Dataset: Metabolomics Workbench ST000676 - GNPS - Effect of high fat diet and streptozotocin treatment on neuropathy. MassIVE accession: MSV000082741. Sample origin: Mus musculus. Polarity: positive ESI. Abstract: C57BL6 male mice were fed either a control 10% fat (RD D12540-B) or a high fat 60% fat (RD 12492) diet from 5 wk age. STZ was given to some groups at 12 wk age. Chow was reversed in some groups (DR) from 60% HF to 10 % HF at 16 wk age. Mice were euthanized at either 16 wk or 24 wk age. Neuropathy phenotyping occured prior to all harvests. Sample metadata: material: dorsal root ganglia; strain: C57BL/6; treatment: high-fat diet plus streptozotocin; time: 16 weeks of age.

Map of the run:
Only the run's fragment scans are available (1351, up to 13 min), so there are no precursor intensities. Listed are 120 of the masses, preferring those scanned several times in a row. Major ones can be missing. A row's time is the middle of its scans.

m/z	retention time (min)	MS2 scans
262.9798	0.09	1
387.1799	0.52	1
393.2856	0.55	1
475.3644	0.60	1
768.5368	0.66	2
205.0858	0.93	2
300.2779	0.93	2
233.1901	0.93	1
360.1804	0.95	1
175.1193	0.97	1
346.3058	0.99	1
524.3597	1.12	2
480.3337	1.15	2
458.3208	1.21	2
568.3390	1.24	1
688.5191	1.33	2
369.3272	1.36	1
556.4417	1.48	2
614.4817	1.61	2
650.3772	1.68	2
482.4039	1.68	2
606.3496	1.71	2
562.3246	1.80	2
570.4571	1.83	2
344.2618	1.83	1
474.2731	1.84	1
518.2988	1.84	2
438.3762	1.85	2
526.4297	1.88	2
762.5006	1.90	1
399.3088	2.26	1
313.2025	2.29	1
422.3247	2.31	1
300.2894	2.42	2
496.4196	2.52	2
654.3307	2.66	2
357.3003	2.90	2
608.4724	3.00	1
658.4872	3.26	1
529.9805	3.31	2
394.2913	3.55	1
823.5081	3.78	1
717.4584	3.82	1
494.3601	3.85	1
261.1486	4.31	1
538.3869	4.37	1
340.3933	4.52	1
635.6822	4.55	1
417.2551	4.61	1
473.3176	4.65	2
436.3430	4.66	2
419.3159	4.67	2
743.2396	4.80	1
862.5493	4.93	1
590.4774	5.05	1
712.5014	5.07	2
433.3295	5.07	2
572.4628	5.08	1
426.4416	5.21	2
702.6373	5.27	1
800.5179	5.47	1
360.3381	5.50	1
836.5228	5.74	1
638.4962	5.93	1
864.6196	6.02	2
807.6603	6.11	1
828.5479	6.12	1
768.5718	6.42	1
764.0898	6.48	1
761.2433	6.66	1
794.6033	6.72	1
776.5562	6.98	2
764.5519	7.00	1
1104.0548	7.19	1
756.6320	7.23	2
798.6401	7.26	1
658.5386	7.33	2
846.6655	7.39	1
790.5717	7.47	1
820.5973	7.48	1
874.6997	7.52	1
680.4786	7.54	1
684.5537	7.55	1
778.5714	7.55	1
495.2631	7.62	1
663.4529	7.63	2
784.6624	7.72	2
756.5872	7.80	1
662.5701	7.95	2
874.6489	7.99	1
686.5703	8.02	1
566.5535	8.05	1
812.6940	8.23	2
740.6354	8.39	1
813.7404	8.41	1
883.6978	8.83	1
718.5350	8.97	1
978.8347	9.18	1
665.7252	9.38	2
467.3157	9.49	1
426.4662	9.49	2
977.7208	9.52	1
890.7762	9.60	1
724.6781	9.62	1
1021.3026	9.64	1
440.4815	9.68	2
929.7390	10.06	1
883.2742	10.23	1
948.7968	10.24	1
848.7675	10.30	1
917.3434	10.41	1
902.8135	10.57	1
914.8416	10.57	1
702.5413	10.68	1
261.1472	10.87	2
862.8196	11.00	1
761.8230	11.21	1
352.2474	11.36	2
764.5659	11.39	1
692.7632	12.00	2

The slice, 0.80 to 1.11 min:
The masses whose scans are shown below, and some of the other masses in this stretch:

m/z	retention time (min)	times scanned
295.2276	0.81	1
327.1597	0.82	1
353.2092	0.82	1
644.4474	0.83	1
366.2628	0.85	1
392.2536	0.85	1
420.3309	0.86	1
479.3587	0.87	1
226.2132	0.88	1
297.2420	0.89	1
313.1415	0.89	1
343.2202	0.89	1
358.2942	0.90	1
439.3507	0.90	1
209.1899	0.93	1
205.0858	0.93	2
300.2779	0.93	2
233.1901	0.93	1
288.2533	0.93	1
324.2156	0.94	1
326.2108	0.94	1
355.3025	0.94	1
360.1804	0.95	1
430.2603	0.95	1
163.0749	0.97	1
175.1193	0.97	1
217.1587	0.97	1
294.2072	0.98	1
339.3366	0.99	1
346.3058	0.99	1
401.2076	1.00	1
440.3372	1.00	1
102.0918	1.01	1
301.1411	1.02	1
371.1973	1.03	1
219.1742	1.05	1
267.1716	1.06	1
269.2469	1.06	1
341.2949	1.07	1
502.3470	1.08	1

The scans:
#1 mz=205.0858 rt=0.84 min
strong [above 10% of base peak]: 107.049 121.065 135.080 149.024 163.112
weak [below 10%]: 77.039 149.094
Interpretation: The ion is C12H13O3+. (p = 0.94).
Assigned peaks:
- 149.024 = C8H5O3+ loss of C4H8
- 135.080 = C9H11O+ loss of C3H2O2
- 121.065 = C8H9O+ loss of C4H4O2
- 107.049 = C7H7O+ loss of C5H6O2
- 77.039 = C6H5+ loss of C6H8O3

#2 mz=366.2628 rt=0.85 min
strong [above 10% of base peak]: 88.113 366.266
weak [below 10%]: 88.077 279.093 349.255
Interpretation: By mass alone: 88.113 C5H14N+. Ranked ion formulas (unconfirmed): C21H36NO4+ 0.33.

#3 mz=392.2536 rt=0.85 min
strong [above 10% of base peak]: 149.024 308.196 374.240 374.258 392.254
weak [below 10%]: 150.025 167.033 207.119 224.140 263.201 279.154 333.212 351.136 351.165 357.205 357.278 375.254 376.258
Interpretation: C21H34N3O4+; most likely C21H33N3O4 as [M+H]+. No structure assigned.

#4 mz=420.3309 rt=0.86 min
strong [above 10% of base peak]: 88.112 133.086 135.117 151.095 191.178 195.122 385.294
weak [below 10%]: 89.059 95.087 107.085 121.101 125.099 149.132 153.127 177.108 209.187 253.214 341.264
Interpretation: Mass differences fit H2O + NH3 to 385.294. By mass alone: 135.117 C10H15+, 121.101 C9H13+, 89.059 C4H9O2+, 88.112 C5H14N+.

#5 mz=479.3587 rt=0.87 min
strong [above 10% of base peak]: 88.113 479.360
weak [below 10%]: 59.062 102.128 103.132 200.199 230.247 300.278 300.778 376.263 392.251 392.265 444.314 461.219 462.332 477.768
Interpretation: By mass alone: 102.128 C6H16N+, 88.113 C5H14N+. Ranked ion formulas (unconfirmed): C26H47N4O4+ 0.32.

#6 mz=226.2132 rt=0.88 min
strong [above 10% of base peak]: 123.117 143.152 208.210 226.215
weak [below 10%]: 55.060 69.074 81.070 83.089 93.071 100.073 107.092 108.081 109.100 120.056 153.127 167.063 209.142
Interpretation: Unknown.

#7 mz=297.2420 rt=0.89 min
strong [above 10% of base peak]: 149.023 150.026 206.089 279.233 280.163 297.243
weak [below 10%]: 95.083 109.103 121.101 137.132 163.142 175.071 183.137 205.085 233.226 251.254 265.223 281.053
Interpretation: Mass differences fit H2O to 279.233. By mass alone: 137.132 C10H17+.

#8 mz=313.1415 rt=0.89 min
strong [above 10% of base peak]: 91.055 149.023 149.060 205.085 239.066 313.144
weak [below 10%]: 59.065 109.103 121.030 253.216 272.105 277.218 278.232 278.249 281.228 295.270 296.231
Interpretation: [M+H]+ of C19H20O4; probably Benzyl butyl phthalate, CCCCOC(=O)c1ccccc1C(=O)OCc1ccccc1 or a near isomer. (p = 0.78). Class: Benzene and substituted derivatives.
Possible structures for C19H20O4 [M+H]+ (probability):
- Benzyl butyl phthalate, CCCCOC(=O)c1ccccc1C(=O)OCc1ccccc1 43%
- other 57%
Assigned peaks:
- 313.144 = C19H21O4+ precursor
- 205.085 = C12H13O3+ loss of C7H8O
- 149.060 = C9H9O2+ loss of C10H12O2
- 149.023 = C8H5O3+ loss of C11H16O
- 121.030 = C7H5O2+ loss of C12H16O2
- 91.055 = C7H7+

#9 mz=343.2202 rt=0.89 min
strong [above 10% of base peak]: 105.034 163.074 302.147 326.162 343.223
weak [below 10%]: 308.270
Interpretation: [M+Na]+ of C20H32O3, probably Grindelic acid, CC1=CCC2C(C)(C)CCCC2(C)C12CCC(C)(CC(=O)O)O2. A better scan would help confirm this. (p = 0.77).
Possible structures for C20H32O3 [M+Na]+ (probability):
- Grindelic acid, CC1=CCC2C(C)(C)CCCC2(C)C12CCC(C)(CC(=O)O)O2 77%
- other 23%
Assigned peaks:
- 343.223 = C20H32NaO3+ precursor
- 105.034 = C7H5O+

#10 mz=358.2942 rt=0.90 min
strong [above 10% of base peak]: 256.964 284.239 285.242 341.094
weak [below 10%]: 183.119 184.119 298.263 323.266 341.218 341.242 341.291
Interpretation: Best ion formula, uncertain: C20H40NO4+. (p = 0.58).
Assigned peaks:
- 285.242 = C17H33O3+ loss of C3H7NO

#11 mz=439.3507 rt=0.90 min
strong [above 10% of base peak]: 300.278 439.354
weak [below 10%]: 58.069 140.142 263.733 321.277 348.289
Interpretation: Ranked ion formulas (unconfirmed): C25H47N2O4+ 0.46.

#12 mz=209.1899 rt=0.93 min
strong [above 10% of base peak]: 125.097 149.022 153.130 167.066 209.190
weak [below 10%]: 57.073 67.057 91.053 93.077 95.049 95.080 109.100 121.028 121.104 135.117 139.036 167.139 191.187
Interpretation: Best ion formula, uncertain: C14H25O+.

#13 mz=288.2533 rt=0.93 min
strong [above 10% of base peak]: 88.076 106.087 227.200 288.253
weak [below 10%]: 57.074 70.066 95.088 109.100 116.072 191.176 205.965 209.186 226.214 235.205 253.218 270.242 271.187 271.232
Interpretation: The ion is C16H34NO3+. (p = 1.00). Class: Fatty Acyls.
Assigned peaks:
- 288.253 = C16H34NO3+ precursor
- 270.242 = C16H32NO2+ loss of H2O
- 253.218 = C16H29O2+ loss of H2O + NH3
- 235.205 = C16H27O+ loss of 2 H2O + NH3
- 227.200 = C14H27O2+ loss of C2H7NO
- 116.072 = C5H10NO2+ loss of C11H24O
- 109.100 = C8H13+
- 106.087 = C4H12NO2+ loss of C12H22O
- 88.076 = C4H10NO+
- 70.066 = C4H8N+

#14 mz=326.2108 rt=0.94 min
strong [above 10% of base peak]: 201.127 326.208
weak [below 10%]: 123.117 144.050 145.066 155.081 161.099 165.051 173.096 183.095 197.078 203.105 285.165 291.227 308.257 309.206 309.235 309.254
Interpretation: By mass alone: 123.117 C9H15+.

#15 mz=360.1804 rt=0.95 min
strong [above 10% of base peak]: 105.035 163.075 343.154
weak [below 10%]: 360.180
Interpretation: [M+NH4]+ of C20H22O5; a weak lead is Di(propylene glycol) dibenzoate, CC(COCC(C)OC(=O)c1ccccc1)OC(=O)c1ccccc1 or something close to it. (p = 0.58).
Possible structures for C20H22O5 [M+NH4]+ (probability):
- Di(propylene glycol) dibenzoate, CC(COCC(C)OC(=O)c1ccccc1)OC(=O)c1ccccc1 40%
- 3-(3-benzoyloxypropoxy)propyl benzoate, O=C(OCCCOCCCOC(=O)c1ccccc1)c1ccccc1 8%
- 2-(2-benzoyloxypropoxy)propyl benzoate, CC(COC(=O)c1ccccc1)OCC(C)OC(=O)c1ccccc1 4%
- 2-(1-benzoyloxypropan-2-yloxy)propyl benzoate, CC(COC(=O)c1ccccc1)OC(C)COC(=O)c1ccccc1 3%
- other 45%
Assigned peaks:
- 360.180 = C20H26NO5+ precursor
- 343.154 = C20H23O5+ loss of NH3
- 163.075 = C10H11O2+ loss of C10H15NO3
- 105.035 = C7H5O+

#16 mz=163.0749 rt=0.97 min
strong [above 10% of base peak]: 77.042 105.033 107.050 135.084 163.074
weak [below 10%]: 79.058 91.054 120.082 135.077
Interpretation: The ion is C10H11O2+. (p = 0.94).
Assigned peaks:
- 163.074 = C10H11O2+ precursor
- 107.050 = C7H7O+ loss of C3H4O
- 105.033 = C7H5O+ loss of C3H6O
- 91.054 = C7H7+ loss of C3H4O2

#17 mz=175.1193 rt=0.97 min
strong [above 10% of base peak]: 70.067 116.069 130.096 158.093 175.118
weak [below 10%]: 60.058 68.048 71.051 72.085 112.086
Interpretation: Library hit: Arginine; C6H14N4O2; [M+H]+; N=C(N)NCCCC(N)C(=O)O. No standard was run, so an isomer is possible.
Assigned peaks:
- 175.118 = C6H15N4O2+ precursor
- 158.093 = C6H12N3O2+ loss of NH3
- 130.096 = C5H12N3O+ loss of CH3NO
- 112.086 = C5H10N3+ loss of CH5NO2

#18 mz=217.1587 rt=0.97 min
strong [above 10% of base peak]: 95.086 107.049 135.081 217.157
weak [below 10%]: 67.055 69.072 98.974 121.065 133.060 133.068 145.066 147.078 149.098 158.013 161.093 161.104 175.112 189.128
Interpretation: The ion is C15H21O+. (p = 1.00).
Assigned peaks:
- 217.157 = C15H21O+ precursor
- 189.128 = C13H17O+ loss of C2H4
- 175.112 = C12H15O+ loss of C3H6
- 145.066 = C10H9O+ loss of C5H12
- 135.081 = C9H11O+ loss of C6H10
- 121.065 = C8H9O+ loss of C7H12
- 107.049 = C7H7O+ loss of C8H14
- 95.086 = C7H11+ loss of C8H10O
- 67.055 = C5H7+ loss of C10H14O

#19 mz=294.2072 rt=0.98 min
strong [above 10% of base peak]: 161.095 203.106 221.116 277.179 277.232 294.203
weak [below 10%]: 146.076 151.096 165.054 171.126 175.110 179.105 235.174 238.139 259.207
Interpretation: The ion is C17H28NO3+. (p = 1.00).
Assigned peaks:
- 277.179 = C17H25O3+ loss of NH3
- 221.116 = C13H17O3+ loss of C4H11N
- 165.054 = C9H9O3+ loss of C8H19N
- 161.095 = C11H13O+ loss of C6H15NO2

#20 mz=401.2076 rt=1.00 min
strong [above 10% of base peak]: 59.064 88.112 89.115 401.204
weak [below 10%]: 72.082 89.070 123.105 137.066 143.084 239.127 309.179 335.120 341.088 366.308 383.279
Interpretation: By mass alone: 89.070 C3H9N2O+, 88.112 C5H14N+.

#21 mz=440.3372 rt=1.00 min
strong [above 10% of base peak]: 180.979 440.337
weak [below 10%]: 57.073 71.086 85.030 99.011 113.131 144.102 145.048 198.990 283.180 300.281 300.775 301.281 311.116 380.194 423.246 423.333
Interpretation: By mass alone: 71.086 C5H11+.

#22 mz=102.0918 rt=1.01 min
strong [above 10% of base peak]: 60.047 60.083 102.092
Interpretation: Best ion formula, uncertain: C5H12NO+.

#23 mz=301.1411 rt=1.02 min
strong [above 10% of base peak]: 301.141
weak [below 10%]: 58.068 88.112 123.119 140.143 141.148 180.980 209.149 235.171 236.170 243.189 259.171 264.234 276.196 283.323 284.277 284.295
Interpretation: By mass alone: 140.143 C9H18N+, 88.112 C5H14N+.

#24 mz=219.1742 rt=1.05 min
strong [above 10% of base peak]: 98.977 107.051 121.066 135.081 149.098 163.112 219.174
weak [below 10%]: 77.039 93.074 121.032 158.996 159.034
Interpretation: Mass differences fit C4H8 to 163.112. By mass alone: 121.066 C8H9O+, 77.039 C6H5+.

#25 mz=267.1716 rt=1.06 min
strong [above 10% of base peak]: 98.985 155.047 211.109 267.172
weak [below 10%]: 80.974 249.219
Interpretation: Best structure, with high confidence: Tributyl phosphate, CCCCOP(=O)(OCCCC)OCCCC (C12H27O4P, [M+H]+). (p = 0.92). Class: Organic phosphoric acids and derivatives.
Possible structures for C12H27O4P [M+H]+ (probability):
- Tributyl phosphate, CCCCOP(=O)(OCCCC)OCCCC 92%
- other 8%
Assigned peaks:
- 267.172 = C12H28O4P+ precursor
- 211.109 = C8H20O4P+ loss of C4H8
- 155.047 = C4H12O4P+ loss of C8H16
- 98.985 = H4O4P+ loss of C12H24

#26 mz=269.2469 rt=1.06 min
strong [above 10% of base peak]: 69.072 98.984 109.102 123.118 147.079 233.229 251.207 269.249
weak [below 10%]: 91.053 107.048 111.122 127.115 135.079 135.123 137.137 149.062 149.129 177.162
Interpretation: Best ion formula, uncertain: C17H33O2+.

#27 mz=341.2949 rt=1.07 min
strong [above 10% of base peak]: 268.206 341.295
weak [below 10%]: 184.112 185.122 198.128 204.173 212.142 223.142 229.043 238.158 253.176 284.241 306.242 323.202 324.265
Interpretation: Ranked ion formulas (unconfirmed): C23H37N2+ 0.89. Top candidate: [M+H]+ of C23H36N2. If C23H37N2+: peaks explained: 268.206 C19H26N+, 212.142 C15H18N+, 198.128 C14H16N+, 184.112 C13H14N+.

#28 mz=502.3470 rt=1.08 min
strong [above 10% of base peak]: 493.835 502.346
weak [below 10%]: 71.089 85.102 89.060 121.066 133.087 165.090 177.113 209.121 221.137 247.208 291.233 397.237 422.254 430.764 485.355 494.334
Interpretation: By mass alone: 121.066 C8H9O+, 89.060 C4H9O2+, 85.102 C6H13+.

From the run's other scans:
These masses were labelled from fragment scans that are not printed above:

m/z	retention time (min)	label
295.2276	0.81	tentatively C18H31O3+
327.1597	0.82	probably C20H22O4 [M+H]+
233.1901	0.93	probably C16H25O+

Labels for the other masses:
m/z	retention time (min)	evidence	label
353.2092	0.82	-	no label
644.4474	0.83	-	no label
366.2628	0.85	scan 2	no label
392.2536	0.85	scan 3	probably C21H33N3O4 [M+H]+
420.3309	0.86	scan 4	no label
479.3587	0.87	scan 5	no label
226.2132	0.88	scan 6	no label
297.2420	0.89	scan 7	no label
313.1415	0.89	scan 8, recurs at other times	likely Benzyl butyl phthalate or an isomer, C19H20O4 [M+H]+, usually a lab contaminant (perhaps background, or a peak's tail)
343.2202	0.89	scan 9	likely Grindelic acid, C20H32O3 [M+Na]+
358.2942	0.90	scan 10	tentatively C20H40NO4+
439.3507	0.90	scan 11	no label
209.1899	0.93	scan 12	tentatively C14H25O+
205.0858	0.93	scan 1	C12H13O3+
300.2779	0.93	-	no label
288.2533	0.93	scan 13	C16H34NO3+
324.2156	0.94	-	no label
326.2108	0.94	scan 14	no label
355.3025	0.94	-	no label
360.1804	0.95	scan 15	tentatively Di(propylene glycol) dibenzoate or an isomer, C20H22O5 [M+NH4]+, usually a lab contaminant
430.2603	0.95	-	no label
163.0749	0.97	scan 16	C10H11O2+
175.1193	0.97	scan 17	putatively Arginine, C6H14N4O2 [M+H]+
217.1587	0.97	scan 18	C15H21O+
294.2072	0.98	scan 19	C17H28NO3+
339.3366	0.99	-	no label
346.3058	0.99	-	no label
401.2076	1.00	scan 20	no label
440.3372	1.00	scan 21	no label
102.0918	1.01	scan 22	tentatively C5H12NO+
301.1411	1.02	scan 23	no label
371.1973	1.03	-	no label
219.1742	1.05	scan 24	no label
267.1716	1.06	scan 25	Tributyl phosphate, C12H27O4P [M+H]+, usually a lab contaminant
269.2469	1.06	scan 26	tentatively C17H33O2+
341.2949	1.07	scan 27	no label
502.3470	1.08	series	likely a PEG-type polymer or detergent, in a series 44.026 Da apart in neutral mass